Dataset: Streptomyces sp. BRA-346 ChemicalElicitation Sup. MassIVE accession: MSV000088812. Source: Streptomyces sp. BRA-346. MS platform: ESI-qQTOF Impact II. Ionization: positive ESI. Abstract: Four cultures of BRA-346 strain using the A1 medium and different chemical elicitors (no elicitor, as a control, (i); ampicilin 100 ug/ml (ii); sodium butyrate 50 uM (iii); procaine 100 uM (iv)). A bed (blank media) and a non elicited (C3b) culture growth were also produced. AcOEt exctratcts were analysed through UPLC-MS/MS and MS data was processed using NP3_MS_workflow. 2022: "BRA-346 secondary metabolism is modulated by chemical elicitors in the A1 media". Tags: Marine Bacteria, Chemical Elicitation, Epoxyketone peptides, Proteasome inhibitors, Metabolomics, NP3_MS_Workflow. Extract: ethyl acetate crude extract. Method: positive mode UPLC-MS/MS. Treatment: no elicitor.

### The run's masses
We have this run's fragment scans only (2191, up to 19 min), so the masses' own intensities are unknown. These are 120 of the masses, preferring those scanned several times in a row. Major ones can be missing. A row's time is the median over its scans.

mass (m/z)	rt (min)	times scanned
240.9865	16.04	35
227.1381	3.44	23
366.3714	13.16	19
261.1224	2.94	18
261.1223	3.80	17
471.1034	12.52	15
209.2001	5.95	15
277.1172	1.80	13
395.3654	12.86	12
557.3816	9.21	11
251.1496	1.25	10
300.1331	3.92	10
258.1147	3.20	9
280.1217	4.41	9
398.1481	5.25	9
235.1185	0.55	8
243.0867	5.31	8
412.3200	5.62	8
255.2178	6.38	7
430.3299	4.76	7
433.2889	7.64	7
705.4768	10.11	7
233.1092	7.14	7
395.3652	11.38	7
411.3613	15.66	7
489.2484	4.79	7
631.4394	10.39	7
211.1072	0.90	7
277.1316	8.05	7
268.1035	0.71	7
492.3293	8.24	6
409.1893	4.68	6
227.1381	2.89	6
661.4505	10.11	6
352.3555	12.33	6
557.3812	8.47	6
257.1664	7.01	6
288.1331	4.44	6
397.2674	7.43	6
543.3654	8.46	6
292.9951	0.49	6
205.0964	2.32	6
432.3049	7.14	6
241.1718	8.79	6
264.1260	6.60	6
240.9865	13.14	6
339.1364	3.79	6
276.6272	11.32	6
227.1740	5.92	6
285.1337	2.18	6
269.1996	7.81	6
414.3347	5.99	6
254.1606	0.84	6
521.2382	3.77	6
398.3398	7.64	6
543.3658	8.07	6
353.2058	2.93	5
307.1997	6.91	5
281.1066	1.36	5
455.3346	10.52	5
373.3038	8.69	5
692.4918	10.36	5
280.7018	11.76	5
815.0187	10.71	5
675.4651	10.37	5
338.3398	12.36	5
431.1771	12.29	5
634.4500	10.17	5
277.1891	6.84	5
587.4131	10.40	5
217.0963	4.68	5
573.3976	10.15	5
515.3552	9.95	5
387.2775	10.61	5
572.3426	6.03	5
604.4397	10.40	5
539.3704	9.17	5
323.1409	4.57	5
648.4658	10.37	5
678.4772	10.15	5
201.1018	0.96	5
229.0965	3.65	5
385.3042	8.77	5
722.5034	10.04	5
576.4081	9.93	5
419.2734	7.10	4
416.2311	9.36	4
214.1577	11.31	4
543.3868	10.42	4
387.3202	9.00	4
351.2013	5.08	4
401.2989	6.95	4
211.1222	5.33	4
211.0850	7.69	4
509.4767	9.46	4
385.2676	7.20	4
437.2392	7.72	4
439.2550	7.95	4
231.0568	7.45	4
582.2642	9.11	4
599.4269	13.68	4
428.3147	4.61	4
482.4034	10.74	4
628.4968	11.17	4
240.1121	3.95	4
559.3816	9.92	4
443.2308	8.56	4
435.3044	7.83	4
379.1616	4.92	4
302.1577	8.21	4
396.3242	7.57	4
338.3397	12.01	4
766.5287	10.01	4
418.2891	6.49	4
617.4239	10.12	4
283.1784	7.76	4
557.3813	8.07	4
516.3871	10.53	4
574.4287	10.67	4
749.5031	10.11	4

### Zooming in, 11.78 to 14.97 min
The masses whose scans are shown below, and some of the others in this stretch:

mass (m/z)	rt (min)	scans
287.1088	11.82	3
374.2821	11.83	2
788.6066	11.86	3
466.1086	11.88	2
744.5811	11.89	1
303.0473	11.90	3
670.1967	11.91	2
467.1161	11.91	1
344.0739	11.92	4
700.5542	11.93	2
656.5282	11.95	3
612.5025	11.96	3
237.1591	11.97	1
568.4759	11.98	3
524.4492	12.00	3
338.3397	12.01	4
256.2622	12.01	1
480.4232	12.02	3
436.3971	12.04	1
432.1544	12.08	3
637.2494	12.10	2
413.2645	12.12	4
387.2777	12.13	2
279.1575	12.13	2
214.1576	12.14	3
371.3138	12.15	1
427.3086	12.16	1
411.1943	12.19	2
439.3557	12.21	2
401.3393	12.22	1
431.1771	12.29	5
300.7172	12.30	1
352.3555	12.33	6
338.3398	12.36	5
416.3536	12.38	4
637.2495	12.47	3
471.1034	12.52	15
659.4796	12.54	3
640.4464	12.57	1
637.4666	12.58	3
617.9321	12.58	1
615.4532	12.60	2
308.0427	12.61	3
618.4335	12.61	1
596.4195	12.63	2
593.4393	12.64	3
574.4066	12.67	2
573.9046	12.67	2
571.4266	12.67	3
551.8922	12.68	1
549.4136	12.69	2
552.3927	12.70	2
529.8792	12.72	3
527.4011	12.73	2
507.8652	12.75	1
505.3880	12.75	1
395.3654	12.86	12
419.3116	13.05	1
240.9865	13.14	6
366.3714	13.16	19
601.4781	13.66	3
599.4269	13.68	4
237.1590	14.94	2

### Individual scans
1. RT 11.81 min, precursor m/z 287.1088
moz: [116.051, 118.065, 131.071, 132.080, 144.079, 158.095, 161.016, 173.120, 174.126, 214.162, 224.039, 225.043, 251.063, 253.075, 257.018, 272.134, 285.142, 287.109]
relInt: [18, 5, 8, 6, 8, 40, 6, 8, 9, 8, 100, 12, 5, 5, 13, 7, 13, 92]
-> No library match. No confident formula. Fragments with one fitting formula: 132.080 C9H10N+.

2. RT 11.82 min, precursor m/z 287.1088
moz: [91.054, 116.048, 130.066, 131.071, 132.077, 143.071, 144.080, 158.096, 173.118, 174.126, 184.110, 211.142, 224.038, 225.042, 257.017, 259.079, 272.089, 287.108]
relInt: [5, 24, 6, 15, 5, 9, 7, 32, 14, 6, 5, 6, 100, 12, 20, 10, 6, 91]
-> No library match. No confident formula. Mass differences fit C2H4 to 259.079.

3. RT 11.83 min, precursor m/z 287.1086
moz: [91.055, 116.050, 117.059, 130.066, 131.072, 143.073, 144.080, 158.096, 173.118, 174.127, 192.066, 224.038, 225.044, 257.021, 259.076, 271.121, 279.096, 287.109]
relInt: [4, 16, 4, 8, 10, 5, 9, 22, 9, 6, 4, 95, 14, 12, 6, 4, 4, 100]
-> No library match. No confident formula.

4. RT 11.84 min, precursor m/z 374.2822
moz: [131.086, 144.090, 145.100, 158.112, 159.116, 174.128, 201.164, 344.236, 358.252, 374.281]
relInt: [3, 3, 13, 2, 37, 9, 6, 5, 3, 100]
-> Composition C27H36N+; not identified further.
Assigned peaks: 374.281 C27H36N+ precursor; 358.252 C26H32N+; 344.236 C25H30N+; 201.164 C15H21+; 174.128 C12H16N+; 159.116 C12H15+; 145.100 C11H13+

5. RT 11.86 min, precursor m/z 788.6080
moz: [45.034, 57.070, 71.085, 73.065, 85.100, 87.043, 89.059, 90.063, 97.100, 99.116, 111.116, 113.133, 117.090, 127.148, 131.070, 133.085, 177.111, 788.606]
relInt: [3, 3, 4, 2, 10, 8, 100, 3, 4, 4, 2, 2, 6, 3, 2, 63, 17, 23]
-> Tentatively CCCCCCCCCCCCCCCCOCCOCCOCCOCCOCCOCCOCCOCCOCCOCCOCCOCCO or a related isomer (C40H82O13, [M+NH4]+). Class: Organooxygen compounds.
Assigned peaks: 788.606 C40H86NO13+ precursor; 177.111 C8H17O4+; 133.085 C6H13O3+; 117.090 C6H13O2+; 99.116 C7H15+; 89.059 C4H9O2+; 87.043 C4H7O2+; 85.100 C6H13+
Chance of each structure for C40H82O13 [M+NH4]+: CCCCCCCCCCCCCCCCOCCOCCOCCOCCOCCOCCOCCOCCOCCOCCOCCOCCO: 38%; CCCCCCCCC(CCCCCC)COCCOCCOCCOCCOCCOCCOCCOCCOCCOCCOCCOCCO: 5%; CCCCCCCCCCCCC(CC)COCCOCCOCCOCCOCCOCCOCCOCCOCCOCCOCCOCCO: 4%; other: 53%

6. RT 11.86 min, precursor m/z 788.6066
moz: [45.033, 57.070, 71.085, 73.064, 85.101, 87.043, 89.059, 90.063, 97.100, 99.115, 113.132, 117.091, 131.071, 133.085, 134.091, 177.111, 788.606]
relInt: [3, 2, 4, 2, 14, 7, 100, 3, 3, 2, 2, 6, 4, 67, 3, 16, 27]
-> Tentatively CCCCCCCCCCCCCCCCOCCOCCOCCOCCOCCOCCOCCOCCOCCOCCOCCOCCO or a related isomer (C40H82O13, [M+NH4]+). Class: Organooxygen compounds.
Assigned peaks: 788.606 C40H86NO13+ precursor; 177.111 C8H17O4+; 133.085 C6H13O3+; 131.071 C6H11O3+; 117.091 C6H13O2+; 89.059 C4H9O2+; 87.043 C4H7O2+; 85.101 C6H13+; 71.085 C5H11+
Chance of each structure for C40H82O13 [M+NH4]+: CCCCCCCCCCCCCCCCOCCOCCOCCOCCOCCOCCOCCOCCOCCOCCOCCOCCO: 38%; CCCCCCCCC(CCCCCC)COCCOCCOCCOCCOCCOCCOCCOCCOCCOCCOCCOCCO: 5%; CCCCCCCCCCCCC(CC)COCCOCCOCCOCCOCCOCCOCCOCCOCCOCCOCCOCCO: 4%; other: 53%

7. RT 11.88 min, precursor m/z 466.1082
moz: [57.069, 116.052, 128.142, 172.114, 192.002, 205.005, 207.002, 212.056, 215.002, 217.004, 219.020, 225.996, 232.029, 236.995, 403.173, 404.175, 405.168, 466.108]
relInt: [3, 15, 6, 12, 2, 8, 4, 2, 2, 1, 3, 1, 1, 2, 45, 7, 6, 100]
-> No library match. No confident formula. Fragments with one fitting formula: 128.142 C8H18N+, 57.069 C4H9+.

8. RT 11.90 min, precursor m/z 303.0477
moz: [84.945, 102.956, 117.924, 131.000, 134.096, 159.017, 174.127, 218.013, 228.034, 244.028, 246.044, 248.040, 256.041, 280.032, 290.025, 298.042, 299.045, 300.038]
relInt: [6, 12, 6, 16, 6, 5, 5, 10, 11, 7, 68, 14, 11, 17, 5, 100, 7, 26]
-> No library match. No confident formula.

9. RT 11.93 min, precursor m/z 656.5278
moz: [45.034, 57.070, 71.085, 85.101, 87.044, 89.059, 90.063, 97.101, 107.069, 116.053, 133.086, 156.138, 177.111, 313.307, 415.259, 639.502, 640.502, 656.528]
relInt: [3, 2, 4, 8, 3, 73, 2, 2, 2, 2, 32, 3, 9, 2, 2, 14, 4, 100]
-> Tentatively CCCCCCCCCCCCCCCCOCCOCCOCCOCCOCCOCCOCCOCCOCCO or a related isomer (C34H70O10, [M+NH4]+). Class: Organooxygen compounds.
Assigned peaks: 656.528 C34H74NO10+ precursor; 639.502 C34H71O10+; 87.044 C4H7O2+; 85.101 C6H13+; 71.085 C5H11+; 45.034 C2H5O+

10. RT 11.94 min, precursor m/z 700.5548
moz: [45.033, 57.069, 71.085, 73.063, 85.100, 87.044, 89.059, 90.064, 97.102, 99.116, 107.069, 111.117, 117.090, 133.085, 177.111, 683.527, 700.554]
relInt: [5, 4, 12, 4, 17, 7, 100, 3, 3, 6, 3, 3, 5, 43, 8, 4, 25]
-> C36H78NO11+; most likely C36H74O11 as [M+NH4]+. No structure assigned. Class: Organooxygen compounds.
Assigned peaks: 700.554 C36H78NO11+ precursor; 177.111 C8H17O4+; 133.085 C6H13O3+; 117.090 C6H13O2+; 99.116 C7H15+; 89.059 C4H9O2+; 87.044 C4H7O2+; 85.100 C6H13+; 71.085 C5H11+; 45.033 C2H5O+
Chance of each structure for C36H74O11 [M+NH4]+: CCCCCCCCCCCCCCCCOCCOCCOCCOCCOCCOCCOCCOCCOCCOCCO: 50%; other: 50%

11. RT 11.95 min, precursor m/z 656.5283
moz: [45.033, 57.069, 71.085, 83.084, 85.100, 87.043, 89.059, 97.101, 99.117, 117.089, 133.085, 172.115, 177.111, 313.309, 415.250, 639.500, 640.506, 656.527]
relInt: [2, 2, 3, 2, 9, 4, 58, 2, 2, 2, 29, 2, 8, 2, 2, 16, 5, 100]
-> Tentatively CCCCCCCCCCCCCCCCOCCOCCOCCOCCOCCOCCOCCOCCOCCO or a related isomer (C34H70O10, [M+NH4]+). Class: Organooxygen compounds.
Assigned peaks: 656.527 C34H74NO10+ precursor; 639.500 C34H71O10+; 99.117 C7H15+; 87.043 C4H7O2+; 85.100 C6H13+; 71.085 C5H11+; 45.033 C2H5O+

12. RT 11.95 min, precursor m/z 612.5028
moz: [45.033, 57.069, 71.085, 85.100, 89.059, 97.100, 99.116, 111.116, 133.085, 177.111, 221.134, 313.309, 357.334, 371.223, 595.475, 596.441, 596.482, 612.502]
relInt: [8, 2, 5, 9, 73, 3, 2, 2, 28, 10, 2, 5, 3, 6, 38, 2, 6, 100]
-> Tentatively CCCCCCCCCCCCCCCCOCCOCCOCCOCCOCCOCCOCCOCCO or a related isomer (C32H66O9, [M+NH4]+). Class: Organooxygen compounds.
Assigned peaks: 612.502 C32H70NO9+ precursor; 595.475 C32H67O9+; 313.309 C20H41O2+; 85.100 C6H13+; 71.085 C5H11+; 45.033 C2H5O+

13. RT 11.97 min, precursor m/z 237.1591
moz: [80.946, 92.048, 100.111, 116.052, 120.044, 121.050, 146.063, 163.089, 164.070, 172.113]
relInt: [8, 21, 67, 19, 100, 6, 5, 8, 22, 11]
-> Putatively Procaine (C13H20N2O2, [M+H]+): c1(C(=O)OCCN(CC)CC)ccc(N)cc1. Belongs to Benzenoids > Benzene and substituted derivatives.
Assigned peaks: 164.070 C9H10NO2+ (piece *CCOC(=O)c1ccc(N)cc1); 120.044 C7H6NO+ (piece *C(=O)c1ccc(N)cc1); 100.111 C6H14N+; 92.048 C6H6N+

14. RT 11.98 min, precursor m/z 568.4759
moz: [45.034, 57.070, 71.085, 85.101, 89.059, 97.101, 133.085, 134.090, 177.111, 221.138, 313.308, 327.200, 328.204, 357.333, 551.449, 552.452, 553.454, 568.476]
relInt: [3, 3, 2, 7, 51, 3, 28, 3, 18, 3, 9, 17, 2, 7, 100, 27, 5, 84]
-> Tentatively CCCCCCCCCCCCCCCCOCCOCCOCCOCCOCCOCCOCCO or a related isomer (C30H62O8, [M+NH4]+). Class: Organooxygen compounds.
Assigned peaks: 568.476 C30H66NO8+ precursor; 551.449 C30H63O8+; 327.200 C14H31O8+; 85.101 C6H13+

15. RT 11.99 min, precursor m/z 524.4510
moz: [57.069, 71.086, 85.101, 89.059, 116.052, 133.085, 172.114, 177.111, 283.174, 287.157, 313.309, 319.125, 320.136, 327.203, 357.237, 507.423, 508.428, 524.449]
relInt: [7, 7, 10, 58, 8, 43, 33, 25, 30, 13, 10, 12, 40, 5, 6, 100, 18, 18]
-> C28H62NO7+; most likely C28H58O7 as [M+NH4]+. No structure assigned. Class: Organooxygen compounds.
Assigned peaks: 524.449 C28H62NO7+ precursor; 507.423 C28H59O7+; 283.174 C12H27O7+; 85.101 C6H13+; 71.086 C5H11+; 57.069 C4H9+
Chance of each structure for C28H58O7 [M+NH4]+: CCCCCCCCCCCCCCCCOCCOCCOCCOCCOCCOCCO: 47%; other: 53%

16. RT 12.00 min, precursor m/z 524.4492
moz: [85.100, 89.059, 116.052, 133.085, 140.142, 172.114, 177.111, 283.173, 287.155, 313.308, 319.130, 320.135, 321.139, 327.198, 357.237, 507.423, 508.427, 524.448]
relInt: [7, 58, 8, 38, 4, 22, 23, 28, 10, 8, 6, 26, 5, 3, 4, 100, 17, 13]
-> C28H62NO7+; most likely C28H58O7 as [M+NH4]+. No structure assigned. Class: Organooxygen compounds.
Assigned peaks: 524.448 C28H62NO7+ precursor; 507.423 C28H59O7+; 283.173 C12H27O7+; 85.100 C6H13+
Chance of each structure for C28H58O7 [M+NH4]+: CCCCCCCCCCCCCCCCOCCOCCOCCOCCOCCOCCO: 47%; other: 53%

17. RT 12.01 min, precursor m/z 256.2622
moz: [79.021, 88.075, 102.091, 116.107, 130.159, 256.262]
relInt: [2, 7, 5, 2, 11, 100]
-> Composition C16H34NO+; not identified further. Possibly formed in the source.
Assigned peaks: 256.262 C16H34NO+ precursor; 130.159 C8H20N+; 116.107 C6H14NO+; 102.091 C5H12NO+; 88.075 C4H10NO+

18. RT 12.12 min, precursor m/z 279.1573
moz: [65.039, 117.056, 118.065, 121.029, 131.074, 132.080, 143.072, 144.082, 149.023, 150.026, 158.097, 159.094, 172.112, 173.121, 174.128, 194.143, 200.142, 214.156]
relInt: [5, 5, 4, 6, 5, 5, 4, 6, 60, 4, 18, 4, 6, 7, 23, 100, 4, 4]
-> Ion formula probably C16H23O4+. Some main peaks are unassigned, so the spectrum may be mixed.

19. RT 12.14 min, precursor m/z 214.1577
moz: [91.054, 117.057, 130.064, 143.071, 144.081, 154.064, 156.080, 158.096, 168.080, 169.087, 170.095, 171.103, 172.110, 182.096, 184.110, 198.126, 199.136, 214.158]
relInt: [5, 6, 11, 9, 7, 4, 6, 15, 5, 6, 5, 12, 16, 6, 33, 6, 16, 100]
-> Composition C15H20N+; not identified further.
Assigned peaks: 214.158 C15H20N+ precursor; 198.126 C14H16N+; 184.110 C13H14N+; 171.103 C12H13N+•; 170.095 C12H12N+; 158.096 C11H12N+; 156.080 C11H10N+; 144.081 C10H10N+; 130.064 C9H8N+; 117.057 C8H7N+•; 91.054 C7H7+

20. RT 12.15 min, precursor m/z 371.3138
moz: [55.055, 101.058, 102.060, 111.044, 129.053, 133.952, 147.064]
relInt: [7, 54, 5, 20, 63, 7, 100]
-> C22H42O4, seen as [M+H]+. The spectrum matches Di(2-ethylhexyl) adipate, CCCCC(CC)COC(=O)CCCCC(=O)OCC(CC)CCCC (MSI level 2). Class: Lipids and lipid-like molecules / Fatty Acyls.
Assigned peaks: 147.064 C6H11O4+; 129.053 C6H9O3+; 111.044 C6H7O2+; 101.058 C5H9O2+; 55.055 C4H7+

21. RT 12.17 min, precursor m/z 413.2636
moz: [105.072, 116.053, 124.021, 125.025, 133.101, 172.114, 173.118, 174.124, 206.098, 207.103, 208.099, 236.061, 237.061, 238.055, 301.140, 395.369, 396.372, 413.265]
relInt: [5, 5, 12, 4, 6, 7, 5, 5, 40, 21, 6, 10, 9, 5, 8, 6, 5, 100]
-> Composition C24H38NaO4+; not identified further. This scan alone may not settle the call.

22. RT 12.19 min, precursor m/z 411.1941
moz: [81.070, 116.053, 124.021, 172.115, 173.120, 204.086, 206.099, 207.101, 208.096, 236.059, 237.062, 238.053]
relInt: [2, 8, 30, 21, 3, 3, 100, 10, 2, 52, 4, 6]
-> Possibly a dimer of the ion at 206.099. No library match. Ranked ion formulas (unconfirmed): C20H31N2O5S+ 0.08.

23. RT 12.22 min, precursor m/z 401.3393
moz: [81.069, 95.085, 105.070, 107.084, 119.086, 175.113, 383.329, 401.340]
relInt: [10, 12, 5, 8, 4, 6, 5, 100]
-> Composition C27H45O2+; not identified further. Class: Steroids and steroid derivatives.
Assigned peaks: 401.340 C27H45O2+ precursor; 383.329 C27H43O+; 107.084 C8H11+; 105.070 C8H9+; 95.085 C7H11+; 81.069 C6H9+

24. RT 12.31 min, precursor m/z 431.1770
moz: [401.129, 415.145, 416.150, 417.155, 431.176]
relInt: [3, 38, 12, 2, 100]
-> Tentatively CC(C)(C)c1ccc2oc(-c3ccc(-c4nc5cc(C(C)(C)C)ccc5o4)s3)nc2c1 (C26H26N2O2S, [M+H]+). Class: Benzoxazoles.
Assigned peaks: 431.176 C26H27N2O2S+ precursor; 415.145 C25H23N2O2S+; 401.129 C24H21N2O2S+
Chance of each structure for C26H26N2O2S [M+H]+: CC(C)(C)c1ccc2oc(-c3ccc(-c4nc5cc(C(C)(C)C)ccc5o4)s3)nc2c1: 59%; CC1(C)CCN2CCC(C)(C)c3c2c1cc1cc(-c2nc4ccccc4s2)c(=O)oc31: 5%; other: 36%

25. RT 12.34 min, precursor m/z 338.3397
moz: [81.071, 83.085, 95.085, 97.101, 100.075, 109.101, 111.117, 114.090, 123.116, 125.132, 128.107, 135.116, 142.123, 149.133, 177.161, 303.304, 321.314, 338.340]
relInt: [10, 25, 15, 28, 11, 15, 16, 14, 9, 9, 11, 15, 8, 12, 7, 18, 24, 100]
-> FA 22:1 amide, C22H43NO, [M+H]+ (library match). Compound class: fatty acid amide.
Assigned peaks: 338.340 C22H44NO+ precursor; 321.314 C22H41O+; 303.304 C22H39+; 142.123 C8H16NO+; 135.116 C10H15+; 128.107 C7H14NO+; 125.132 C9H17+; 123.116 C9H15+; 114.090 C6H12NO+; 111.117 C8H15+; 109.101 C8H13+; 100.075 C5H10NO+; 97.101 C7H13+; 95.085 C7H11+; 83.085 C6H11+

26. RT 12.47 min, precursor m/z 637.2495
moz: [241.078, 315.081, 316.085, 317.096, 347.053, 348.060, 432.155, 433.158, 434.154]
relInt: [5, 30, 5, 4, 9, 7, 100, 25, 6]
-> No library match. Ranked ion formulas (unconfirmed): C35H38N2NaO8+ 0.08.

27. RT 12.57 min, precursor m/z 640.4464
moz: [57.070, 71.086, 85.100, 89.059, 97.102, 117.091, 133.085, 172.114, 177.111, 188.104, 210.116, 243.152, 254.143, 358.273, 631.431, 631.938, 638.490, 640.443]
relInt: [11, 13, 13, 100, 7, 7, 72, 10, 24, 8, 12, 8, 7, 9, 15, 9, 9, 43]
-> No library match. No confident formula. Fragments with one fitting formula: 89.059 C4H9O2+, 85.100 C6H13+, 71.086 C5H11+, 57.070 C4H9+.

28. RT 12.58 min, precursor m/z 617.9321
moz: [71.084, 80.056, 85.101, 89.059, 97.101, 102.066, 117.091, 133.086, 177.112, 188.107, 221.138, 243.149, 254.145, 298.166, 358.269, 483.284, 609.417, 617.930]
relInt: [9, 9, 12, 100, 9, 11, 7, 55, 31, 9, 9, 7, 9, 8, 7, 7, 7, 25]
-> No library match. No confident formula. Fragments with one fitting formula: 133.086 C6H13O3+, 117.091 C6H13O2+, 97.101 C7H13+, 89.059 C4H9O2+, 85.101 C6H13+, 71.084 C5H11+.

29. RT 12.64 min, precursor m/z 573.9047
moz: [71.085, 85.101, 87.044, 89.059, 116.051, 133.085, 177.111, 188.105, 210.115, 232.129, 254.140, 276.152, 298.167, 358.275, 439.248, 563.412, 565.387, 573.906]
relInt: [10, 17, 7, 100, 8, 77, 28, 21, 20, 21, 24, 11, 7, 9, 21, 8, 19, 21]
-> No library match. No confident formula. Fragments with one fitting formula: 89.059 C4H9O2+, 87.044 C4H7O2+, 85.101 C6H13+, 71.085 C5H11+.

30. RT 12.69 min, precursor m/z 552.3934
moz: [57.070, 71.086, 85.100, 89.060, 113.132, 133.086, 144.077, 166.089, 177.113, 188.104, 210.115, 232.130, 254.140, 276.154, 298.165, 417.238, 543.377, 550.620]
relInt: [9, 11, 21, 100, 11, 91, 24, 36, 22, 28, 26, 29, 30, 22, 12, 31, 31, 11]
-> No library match. No confident formula. Fragments with one fitting formula: 133.086 C6H13O3+, 113.132 C8H17+, 89.060 C4H9O2+, 85.100 C6H13+, 71.086 C5H11+, 57.070 C4H9+.

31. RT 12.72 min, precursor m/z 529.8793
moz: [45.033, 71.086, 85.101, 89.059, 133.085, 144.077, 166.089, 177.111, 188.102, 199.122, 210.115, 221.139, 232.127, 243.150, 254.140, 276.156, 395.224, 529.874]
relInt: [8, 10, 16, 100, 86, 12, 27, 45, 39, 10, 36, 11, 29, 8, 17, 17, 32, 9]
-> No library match. No confident formula. Fragments with one fitting formula: 89.059 C4H9O2+, 85.101 C6H13+, 71.086 C5H11+, 45.033 C2H5O+.

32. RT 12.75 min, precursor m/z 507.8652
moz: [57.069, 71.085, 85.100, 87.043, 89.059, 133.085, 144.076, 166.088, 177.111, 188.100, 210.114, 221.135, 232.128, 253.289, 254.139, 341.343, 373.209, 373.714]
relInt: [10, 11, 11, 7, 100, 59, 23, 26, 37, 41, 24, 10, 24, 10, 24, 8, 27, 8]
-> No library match. No confident formula. Fragments with one fitting formula: 89.059 C4H9O2+, 87.043 C4H7O2+, 85.100 C6H13+, 71.085 C5H11+, 57.069 C4H9+.

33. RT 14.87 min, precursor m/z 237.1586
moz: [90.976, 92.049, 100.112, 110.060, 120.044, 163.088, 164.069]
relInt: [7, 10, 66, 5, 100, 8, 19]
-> Likely Procaine, CCN(CC)CCOC(=O)c1ccc(N)cc1 or a close isomer (C13H20N2O2, [M+H]+). Class: Benzene and substituted derivatives.
Assigned peaks: 164.069 C9H10NO2+; 120.044 C7H6NO+; 110.060 C6H8NO+; 100.112 C6H14N+; 92.049 C6H6N+
Chance of each structure for C13H20N2O2 [M+H]+: Procaine, CCN(CC)CCOC(=O)c1ccc(N)cc1: 44%; Metabutethamine, CC(C)CNCCOC(=O)c1cccc(N)c1: 4%; other: 52%

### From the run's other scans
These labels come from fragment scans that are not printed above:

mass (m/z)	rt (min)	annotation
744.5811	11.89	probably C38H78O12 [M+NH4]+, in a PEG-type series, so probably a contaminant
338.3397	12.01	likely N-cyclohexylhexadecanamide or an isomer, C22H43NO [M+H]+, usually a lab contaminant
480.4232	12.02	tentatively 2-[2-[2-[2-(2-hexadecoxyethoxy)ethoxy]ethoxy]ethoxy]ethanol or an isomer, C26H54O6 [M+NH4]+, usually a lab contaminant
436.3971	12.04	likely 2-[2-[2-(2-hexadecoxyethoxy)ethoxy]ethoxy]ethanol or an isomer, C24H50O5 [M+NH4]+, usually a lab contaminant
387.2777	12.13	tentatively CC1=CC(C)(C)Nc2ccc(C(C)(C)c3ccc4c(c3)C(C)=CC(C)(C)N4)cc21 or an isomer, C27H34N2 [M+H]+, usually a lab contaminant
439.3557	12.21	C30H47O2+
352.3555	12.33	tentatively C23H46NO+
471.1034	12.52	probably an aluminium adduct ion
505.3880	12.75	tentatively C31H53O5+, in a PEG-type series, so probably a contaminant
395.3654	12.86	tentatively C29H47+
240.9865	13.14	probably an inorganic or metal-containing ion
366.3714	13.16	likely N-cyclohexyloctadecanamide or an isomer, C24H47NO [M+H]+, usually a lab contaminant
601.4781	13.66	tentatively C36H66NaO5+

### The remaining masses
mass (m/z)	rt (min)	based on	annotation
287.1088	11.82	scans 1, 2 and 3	unlabelled
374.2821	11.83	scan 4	C27H36N+
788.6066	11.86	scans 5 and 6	tentatively CCCCCCCCCCCCCCCCOCCOCCOCCOCCOCCOCCOCCOCCOCCOCCOCCOCCO or an isomer, C40H82O13 [M+NH4]+, usually a lab contaminant
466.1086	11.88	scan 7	unlabelled
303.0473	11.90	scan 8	unlabelled
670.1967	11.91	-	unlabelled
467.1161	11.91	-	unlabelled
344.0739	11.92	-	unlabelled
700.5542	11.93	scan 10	probably C36H74O11 [M+NH4]+, in a PEG-type series, so probably a contaminant
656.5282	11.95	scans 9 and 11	tentatively CCCCCCCCCCCCCCCCOCCOCCOCCOCCOCCOCCOCCOCCOCCO or an isomer, C34H70O10 [M+NH4]+, usually a lab contaminant
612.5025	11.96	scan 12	tentatively CCCCCCCCCCCCCCCCOCCOCCOCCOCCOCCOCCOCCOCCO or an isomer, C32H66O9 [M+NH4]+, usually a lab contaminant
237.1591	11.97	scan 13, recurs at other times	putatively Procaine, C13H20N2O2 [M+H]+ (perhaps background, or a peak's tail)
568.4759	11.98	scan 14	tentatively CCCCCCCCCCCCCCCCOCCOCCOCCOCCOCCOCCOCCO or an isomer, C30H62O8 [M+NH4]+, usually a lab contaminant
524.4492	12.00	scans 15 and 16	probably C28H58O7 [M+NH4]+, in a PEG-type series, so probably a contaminant
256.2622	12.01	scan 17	C16H34NO+
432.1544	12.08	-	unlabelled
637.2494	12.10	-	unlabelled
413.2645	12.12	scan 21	probably C24H38NaO4+
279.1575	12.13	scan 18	tentatively C16H23O4+ (the spectrum may be mixed)
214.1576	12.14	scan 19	C15H20N+
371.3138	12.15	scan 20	putatively Di(2-ethylhexyl) adipate, C22H42O4 [M+H]+, usually a lab contaminant
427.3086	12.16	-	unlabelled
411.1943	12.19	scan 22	unlabelled
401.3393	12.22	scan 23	C27H45O2+
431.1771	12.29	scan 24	tentatively CC(C)(C)c1ccc2oc(-c3ccc(-c4nc5cc(C(C)(C)C)ccc5o4)s3)nc2c1, C26H26N2O2S [M+H]+, usually a lab contaminant
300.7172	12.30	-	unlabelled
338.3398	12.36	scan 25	putatively FA 22:1 amide, C22H43NO [M+H]+, usually a lab contaminant
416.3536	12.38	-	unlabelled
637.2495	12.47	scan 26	unlabelled
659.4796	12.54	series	likely an ethoxylated polymer, in a series 44.026 Da apart in neutral mass
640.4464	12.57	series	likely an ethoxylated polymer, in a series 44.026 Da apart in neutral mass
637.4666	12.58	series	likely an ethoxylated polymer, in a series 44.026 Da apart in neutral mass
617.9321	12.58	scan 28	unlabelled
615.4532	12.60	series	likely an ethoxylated polymer, in a series 44.026 Da apart in neutral mass
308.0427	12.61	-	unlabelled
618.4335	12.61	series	likely an ethoxylated polymer, in a series 44.026 Da apart in neutral mass
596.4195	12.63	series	likely an ethoxylated polymer, in a series 44.026 Da apart in neutral mass
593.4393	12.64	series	likely an ethoxylated polymer, in a series 44.026 Da apart in neutral mass
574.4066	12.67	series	likely an ethoxylated polymer, in a series 44.026 Da apart in neutral mass
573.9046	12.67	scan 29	unlabelled
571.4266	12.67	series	likely an ethoxylated polymer, in a series 44.026 Da apart in neutral mass
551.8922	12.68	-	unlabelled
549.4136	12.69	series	likely an ethoxylated polymer, in a series 44.026 Da apart in neutral mass
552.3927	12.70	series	likely an ethoxylated polymer, in a series 44.026 Da apart in neutral mass
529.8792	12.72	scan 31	unlabelled
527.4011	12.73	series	likely an ethoxylated polymer, in a series 44.026 Da apart in neutral mass
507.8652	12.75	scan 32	unlabelled
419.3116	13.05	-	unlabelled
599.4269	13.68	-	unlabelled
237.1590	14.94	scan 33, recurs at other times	likely Procaine or an isomer, C13H20N2O2 [M+H]+ (perhaps background, or a peak's tail)